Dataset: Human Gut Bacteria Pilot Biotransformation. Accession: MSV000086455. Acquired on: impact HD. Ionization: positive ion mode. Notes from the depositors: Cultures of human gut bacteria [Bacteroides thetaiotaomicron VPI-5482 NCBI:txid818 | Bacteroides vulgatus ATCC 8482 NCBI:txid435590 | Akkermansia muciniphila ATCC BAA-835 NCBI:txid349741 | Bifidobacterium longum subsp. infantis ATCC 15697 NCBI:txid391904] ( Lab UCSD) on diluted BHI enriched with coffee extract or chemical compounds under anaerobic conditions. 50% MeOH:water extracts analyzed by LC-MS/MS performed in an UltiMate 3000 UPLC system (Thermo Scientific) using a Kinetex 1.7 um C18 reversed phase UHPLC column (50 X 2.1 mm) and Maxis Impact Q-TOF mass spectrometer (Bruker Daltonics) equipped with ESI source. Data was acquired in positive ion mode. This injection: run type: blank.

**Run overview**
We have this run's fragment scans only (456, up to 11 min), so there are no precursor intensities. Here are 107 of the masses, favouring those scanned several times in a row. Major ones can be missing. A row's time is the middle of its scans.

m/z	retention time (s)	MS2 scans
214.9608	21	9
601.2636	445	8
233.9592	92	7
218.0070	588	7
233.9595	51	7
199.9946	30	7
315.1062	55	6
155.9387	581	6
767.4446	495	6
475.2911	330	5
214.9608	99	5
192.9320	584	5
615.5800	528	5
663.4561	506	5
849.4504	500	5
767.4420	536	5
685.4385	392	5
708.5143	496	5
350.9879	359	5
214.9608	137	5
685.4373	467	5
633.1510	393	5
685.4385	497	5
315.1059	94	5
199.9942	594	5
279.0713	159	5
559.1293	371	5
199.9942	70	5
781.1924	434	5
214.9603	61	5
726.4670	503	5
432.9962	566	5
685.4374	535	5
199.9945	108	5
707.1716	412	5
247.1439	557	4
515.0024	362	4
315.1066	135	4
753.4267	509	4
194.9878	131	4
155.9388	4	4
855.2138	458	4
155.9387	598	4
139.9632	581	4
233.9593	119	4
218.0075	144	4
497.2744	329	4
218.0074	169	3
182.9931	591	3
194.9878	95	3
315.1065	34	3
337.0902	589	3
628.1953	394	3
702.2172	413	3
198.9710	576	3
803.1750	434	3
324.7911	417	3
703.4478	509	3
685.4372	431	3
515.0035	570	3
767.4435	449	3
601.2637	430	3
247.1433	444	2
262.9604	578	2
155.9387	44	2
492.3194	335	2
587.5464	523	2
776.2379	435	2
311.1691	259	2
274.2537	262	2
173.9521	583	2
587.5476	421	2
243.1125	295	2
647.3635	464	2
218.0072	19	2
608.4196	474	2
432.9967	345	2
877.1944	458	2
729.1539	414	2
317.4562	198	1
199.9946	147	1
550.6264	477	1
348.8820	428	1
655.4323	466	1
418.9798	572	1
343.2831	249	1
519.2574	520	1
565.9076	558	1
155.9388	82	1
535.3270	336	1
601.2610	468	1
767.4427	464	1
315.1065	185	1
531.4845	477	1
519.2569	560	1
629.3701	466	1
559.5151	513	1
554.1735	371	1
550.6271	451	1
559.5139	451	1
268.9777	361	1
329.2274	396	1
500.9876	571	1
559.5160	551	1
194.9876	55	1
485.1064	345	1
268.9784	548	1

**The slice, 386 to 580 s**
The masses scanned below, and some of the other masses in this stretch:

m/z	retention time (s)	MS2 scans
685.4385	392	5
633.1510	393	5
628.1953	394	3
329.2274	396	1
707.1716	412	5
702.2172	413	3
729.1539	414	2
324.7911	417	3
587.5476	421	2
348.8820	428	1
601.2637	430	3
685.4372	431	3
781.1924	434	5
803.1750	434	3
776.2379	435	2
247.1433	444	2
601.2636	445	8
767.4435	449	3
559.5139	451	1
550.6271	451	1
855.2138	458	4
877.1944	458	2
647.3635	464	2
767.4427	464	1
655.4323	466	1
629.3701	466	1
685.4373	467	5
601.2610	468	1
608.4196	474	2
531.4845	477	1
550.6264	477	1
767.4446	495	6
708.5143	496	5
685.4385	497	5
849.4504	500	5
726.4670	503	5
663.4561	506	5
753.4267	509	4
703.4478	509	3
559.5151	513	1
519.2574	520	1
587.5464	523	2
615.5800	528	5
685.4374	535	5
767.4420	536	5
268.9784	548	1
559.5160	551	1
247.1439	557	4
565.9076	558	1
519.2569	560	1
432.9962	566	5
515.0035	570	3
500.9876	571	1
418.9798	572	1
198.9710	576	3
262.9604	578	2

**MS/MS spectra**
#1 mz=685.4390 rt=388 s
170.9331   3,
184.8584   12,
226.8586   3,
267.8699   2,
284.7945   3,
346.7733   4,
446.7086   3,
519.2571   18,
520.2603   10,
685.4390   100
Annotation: Tentative composition C42H63NaO4P+. This ion alone may not settle the call.

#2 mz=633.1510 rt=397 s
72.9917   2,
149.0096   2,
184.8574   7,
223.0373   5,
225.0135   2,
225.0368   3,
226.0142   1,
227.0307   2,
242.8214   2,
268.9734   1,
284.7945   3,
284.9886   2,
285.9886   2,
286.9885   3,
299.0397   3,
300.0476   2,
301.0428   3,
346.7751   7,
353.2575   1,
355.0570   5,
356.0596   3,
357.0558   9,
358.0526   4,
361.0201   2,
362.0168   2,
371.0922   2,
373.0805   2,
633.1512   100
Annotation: Tentative composition C33H31Cl2N4O3S+.
Peak assignments: 72.9917 C2HO3+; 223.0373 C9H8ClN4O+; 225.0135 C11H10ClOS+; 225.0368 C14H9OS+; 226.0142 C6H10Cl2N3O2+; 300.0476 C19H10NOS+; 633.1512 C33H31Cl2N4O3S+ precursor

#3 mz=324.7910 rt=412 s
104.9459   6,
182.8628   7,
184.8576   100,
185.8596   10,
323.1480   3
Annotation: Reads as inorganic or metal-containing ion.

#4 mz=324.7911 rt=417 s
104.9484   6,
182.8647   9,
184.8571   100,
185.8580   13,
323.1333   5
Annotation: Reads as inorganic or metal-containing ion.

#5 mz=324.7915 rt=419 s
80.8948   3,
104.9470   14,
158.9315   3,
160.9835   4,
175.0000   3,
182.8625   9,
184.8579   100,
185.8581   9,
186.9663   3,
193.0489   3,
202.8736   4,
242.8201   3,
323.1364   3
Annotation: Reads as inorganic or metal-containing ion.

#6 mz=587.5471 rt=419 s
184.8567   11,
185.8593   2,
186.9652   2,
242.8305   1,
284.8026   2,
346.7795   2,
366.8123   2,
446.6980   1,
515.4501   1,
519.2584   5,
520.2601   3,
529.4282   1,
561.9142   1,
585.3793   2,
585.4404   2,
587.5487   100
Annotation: Reads as inorganic or metal-containing ion.

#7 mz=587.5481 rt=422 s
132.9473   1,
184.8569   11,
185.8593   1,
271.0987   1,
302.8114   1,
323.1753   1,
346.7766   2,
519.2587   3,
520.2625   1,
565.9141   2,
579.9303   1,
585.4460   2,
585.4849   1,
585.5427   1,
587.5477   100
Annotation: Reads as inorganic or metal-containing ion.

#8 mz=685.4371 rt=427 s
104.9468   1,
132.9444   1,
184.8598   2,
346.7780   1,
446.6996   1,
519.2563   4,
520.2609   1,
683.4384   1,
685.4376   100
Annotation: Tentative composition C42H63NaO4P+. This ion alone may not settle the call.

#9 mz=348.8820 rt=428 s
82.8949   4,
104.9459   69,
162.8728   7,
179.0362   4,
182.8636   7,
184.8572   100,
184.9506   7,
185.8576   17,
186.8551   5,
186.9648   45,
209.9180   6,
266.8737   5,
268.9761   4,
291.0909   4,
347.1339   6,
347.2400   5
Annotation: Reads as inorganic or metal-containing ion.

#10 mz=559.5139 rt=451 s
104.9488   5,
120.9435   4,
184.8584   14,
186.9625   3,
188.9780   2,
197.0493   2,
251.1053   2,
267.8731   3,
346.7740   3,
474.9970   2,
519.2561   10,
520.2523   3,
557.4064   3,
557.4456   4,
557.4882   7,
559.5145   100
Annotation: Reads as inorganic or metal-containing ion.

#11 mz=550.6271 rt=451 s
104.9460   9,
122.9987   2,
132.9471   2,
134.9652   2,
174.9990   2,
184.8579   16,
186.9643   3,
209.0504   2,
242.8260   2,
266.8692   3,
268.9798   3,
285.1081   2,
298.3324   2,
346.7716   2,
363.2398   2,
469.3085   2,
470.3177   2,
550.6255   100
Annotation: Reads as inorganic or metal-containing ion.

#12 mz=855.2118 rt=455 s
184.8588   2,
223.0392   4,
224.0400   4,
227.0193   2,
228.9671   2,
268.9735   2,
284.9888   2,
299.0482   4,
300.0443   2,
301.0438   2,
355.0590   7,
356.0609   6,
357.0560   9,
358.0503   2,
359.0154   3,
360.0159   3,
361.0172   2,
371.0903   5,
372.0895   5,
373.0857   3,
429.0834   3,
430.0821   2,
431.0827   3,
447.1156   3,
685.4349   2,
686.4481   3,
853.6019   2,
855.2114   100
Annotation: Tentative composition C42H40NaO18+.
Peak assignments: 227.0193 C9H7O7+; 300.0443 C10H13NaO9+•; 358.0503 C12H15NaO11+•; 855.2114 C42H40NaO18+ precursor

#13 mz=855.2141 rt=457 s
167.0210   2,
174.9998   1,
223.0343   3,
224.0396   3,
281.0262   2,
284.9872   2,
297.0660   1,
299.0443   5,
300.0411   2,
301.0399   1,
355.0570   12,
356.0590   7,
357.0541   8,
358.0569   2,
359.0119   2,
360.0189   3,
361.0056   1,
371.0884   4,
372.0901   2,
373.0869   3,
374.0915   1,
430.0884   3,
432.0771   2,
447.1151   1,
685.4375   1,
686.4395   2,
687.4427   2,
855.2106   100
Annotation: Tentative composition C42H40NaO18+. This scan alone may not settle the call.
Peak assignments: 174.9998 C7H4NaO4+; 281.0262 C10H10NaO8+; 301.0399 C8H13O12+; 355.0570 C20H12NaO5+; 361.0056 C12H9O13+; 371.0884 C21H16NaO5+; 855.2106 C42H40NaO18+ precursor

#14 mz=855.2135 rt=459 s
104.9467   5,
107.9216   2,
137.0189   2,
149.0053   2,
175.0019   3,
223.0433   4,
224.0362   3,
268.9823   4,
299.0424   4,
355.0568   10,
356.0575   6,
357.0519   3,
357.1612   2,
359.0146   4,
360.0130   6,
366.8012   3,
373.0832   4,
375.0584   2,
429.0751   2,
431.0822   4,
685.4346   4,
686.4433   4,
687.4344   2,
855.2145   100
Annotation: Tentative composition C42H40NaO18+.
Peak assignments: 223.0433 C5H12NaO8+; 355.0568 C20H12NaO5+; 373.0832 C24H14NaO3+; 855.2145 C42H40NaO18+ precursor

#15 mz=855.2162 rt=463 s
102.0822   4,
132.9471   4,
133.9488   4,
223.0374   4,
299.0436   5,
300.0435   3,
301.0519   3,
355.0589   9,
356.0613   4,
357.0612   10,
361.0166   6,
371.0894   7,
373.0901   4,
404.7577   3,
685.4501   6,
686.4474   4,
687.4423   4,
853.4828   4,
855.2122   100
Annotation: Tentative composition C42H40NaO18+. This scan alone may not settle the call.
Peak assignments: 223.0374 C12H8NaO3+; 301.0519 C10H14NaO9+; 357.0612 C18H13O8+; 361.0166 C14H10NaO10+; 855.2122 C42H40NaO18+ precursor

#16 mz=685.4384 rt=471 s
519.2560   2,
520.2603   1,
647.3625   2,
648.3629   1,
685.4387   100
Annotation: Tentative composition C42H63NaO4P+. This ion alone may not settle the call.

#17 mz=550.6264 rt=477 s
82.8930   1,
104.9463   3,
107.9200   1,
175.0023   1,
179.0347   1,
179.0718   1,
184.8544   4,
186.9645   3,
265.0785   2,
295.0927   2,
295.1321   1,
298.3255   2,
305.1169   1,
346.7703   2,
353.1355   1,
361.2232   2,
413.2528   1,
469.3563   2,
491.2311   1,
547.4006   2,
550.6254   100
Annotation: Reads as inorganic or metal-containing ion. This scan alone may not settle the call.

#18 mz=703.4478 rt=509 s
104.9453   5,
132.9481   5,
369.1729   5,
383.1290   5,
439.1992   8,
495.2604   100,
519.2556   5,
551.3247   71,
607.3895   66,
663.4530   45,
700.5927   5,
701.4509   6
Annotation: Tentative composition C42H65NaO5P+.
Peak assignments: 439.1992 C24H33NaO4P+; 495.2604 C28H41NaO4P+; 551.3247 C32H49NaO4P+

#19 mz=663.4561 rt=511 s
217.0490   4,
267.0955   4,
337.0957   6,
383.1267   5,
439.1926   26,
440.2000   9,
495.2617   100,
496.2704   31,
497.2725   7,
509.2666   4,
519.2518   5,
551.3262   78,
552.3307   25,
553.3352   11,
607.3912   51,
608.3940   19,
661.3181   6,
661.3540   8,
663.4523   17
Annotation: Composition C42H64O4P+; not identified further. This scan alone may not settle the call.

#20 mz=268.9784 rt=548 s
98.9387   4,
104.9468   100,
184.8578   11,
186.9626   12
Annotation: Reads as inorganic or metal-containing ion. This scan alone may not settle the call.

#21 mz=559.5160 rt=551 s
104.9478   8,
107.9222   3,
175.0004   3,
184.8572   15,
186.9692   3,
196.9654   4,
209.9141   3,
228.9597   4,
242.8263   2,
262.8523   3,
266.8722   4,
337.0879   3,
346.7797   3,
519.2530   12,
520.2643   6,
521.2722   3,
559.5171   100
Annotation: Reads as inorganic or metal-containing ion.

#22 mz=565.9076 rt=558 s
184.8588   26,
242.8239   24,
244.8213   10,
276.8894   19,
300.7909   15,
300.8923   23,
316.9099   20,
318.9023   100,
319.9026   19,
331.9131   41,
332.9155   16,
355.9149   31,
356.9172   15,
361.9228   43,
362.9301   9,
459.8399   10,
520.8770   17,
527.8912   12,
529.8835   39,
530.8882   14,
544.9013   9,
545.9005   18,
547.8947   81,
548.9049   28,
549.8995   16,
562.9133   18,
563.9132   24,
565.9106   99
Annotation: Reads as inorganic or metal-containing ion.

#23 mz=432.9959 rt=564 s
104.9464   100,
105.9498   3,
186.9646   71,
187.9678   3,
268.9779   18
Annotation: Reads as inorganic or metal-containing ion.

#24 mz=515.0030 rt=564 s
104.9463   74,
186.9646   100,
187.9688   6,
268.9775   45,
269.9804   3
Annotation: Reads as inorganic or metal-containing ion.

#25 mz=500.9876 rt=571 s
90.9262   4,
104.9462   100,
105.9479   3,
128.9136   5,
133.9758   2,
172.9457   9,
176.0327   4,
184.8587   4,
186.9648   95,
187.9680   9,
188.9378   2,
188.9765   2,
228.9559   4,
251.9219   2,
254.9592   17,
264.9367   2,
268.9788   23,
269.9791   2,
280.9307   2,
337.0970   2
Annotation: Reads as inorganic or metal-containing ion.

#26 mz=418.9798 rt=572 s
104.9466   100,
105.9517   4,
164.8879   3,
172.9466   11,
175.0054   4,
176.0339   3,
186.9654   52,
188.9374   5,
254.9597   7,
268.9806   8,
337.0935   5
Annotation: Reads as inorganic or metal-containing ion.

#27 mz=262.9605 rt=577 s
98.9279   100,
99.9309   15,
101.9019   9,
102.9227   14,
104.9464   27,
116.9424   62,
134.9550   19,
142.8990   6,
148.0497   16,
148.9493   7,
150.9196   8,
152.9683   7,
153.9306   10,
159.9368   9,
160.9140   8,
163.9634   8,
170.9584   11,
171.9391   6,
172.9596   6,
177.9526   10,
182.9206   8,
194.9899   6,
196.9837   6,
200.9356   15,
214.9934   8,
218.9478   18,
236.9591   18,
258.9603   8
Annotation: Reads as inorganic or metal-containing ion.

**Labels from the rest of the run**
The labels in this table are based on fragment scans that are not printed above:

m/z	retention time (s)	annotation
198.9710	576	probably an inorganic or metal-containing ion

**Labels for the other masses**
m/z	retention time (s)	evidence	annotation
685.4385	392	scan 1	tentatively C42H63NaO4P+
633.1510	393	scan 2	tentatively C33H31Cl2N4O3S+
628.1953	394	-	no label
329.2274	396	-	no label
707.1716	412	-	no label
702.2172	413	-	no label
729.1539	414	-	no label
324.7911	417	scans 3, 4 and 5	probably an inorganic or metal-containing ion
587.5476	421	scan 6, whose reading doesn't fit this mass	no label
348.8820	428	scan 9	probably an inorganic or metal-containing ion
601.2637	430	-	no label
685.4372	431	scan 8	tentatively C42H63NaO4P+
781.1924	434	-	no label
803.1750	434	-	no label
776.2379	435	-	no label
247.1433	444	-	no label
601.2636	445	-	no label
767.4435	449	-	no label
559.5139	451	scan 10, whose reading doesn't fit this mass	no label
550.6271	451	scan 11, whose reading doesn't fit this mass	no label
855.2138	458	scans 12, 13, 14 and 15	tentatively C42H40NaO18+
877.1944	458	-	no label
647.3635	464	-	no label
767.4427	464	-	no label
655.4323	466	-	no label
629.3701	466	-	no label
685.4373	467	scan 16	tentatively C42H63NaO4P+
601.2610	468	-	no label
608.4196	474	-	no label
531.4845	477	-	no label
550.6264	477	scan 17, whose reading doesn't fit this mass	no label
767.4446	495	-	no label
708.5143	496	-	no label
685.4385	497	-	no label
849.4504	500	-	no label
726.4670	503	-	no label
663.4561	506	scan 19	probably C42H64O4P+
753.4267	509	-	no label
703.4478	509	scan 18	tentatively C42H65NaO5P+
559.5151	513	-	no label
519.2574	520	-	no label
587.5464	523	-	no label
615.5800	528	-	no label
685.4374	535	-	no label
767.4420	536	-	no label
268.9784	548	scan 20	probably an inorganic or metal-containing ion
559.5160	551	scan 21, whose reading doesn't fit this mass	no label
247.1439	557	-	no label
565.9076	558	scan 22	probably an inorganic or metal-containing ion
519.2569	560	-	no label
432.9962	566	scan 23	probably an inorganic or metal-containing ion
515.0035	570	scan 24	probably an inorganic or metal-containing ion
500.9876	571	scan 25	probably an inorganic or metal-containing ion
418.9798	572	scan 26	probably an inorganic or metal-containing ion
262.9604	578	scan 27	probably an inorganic or metal-containing ion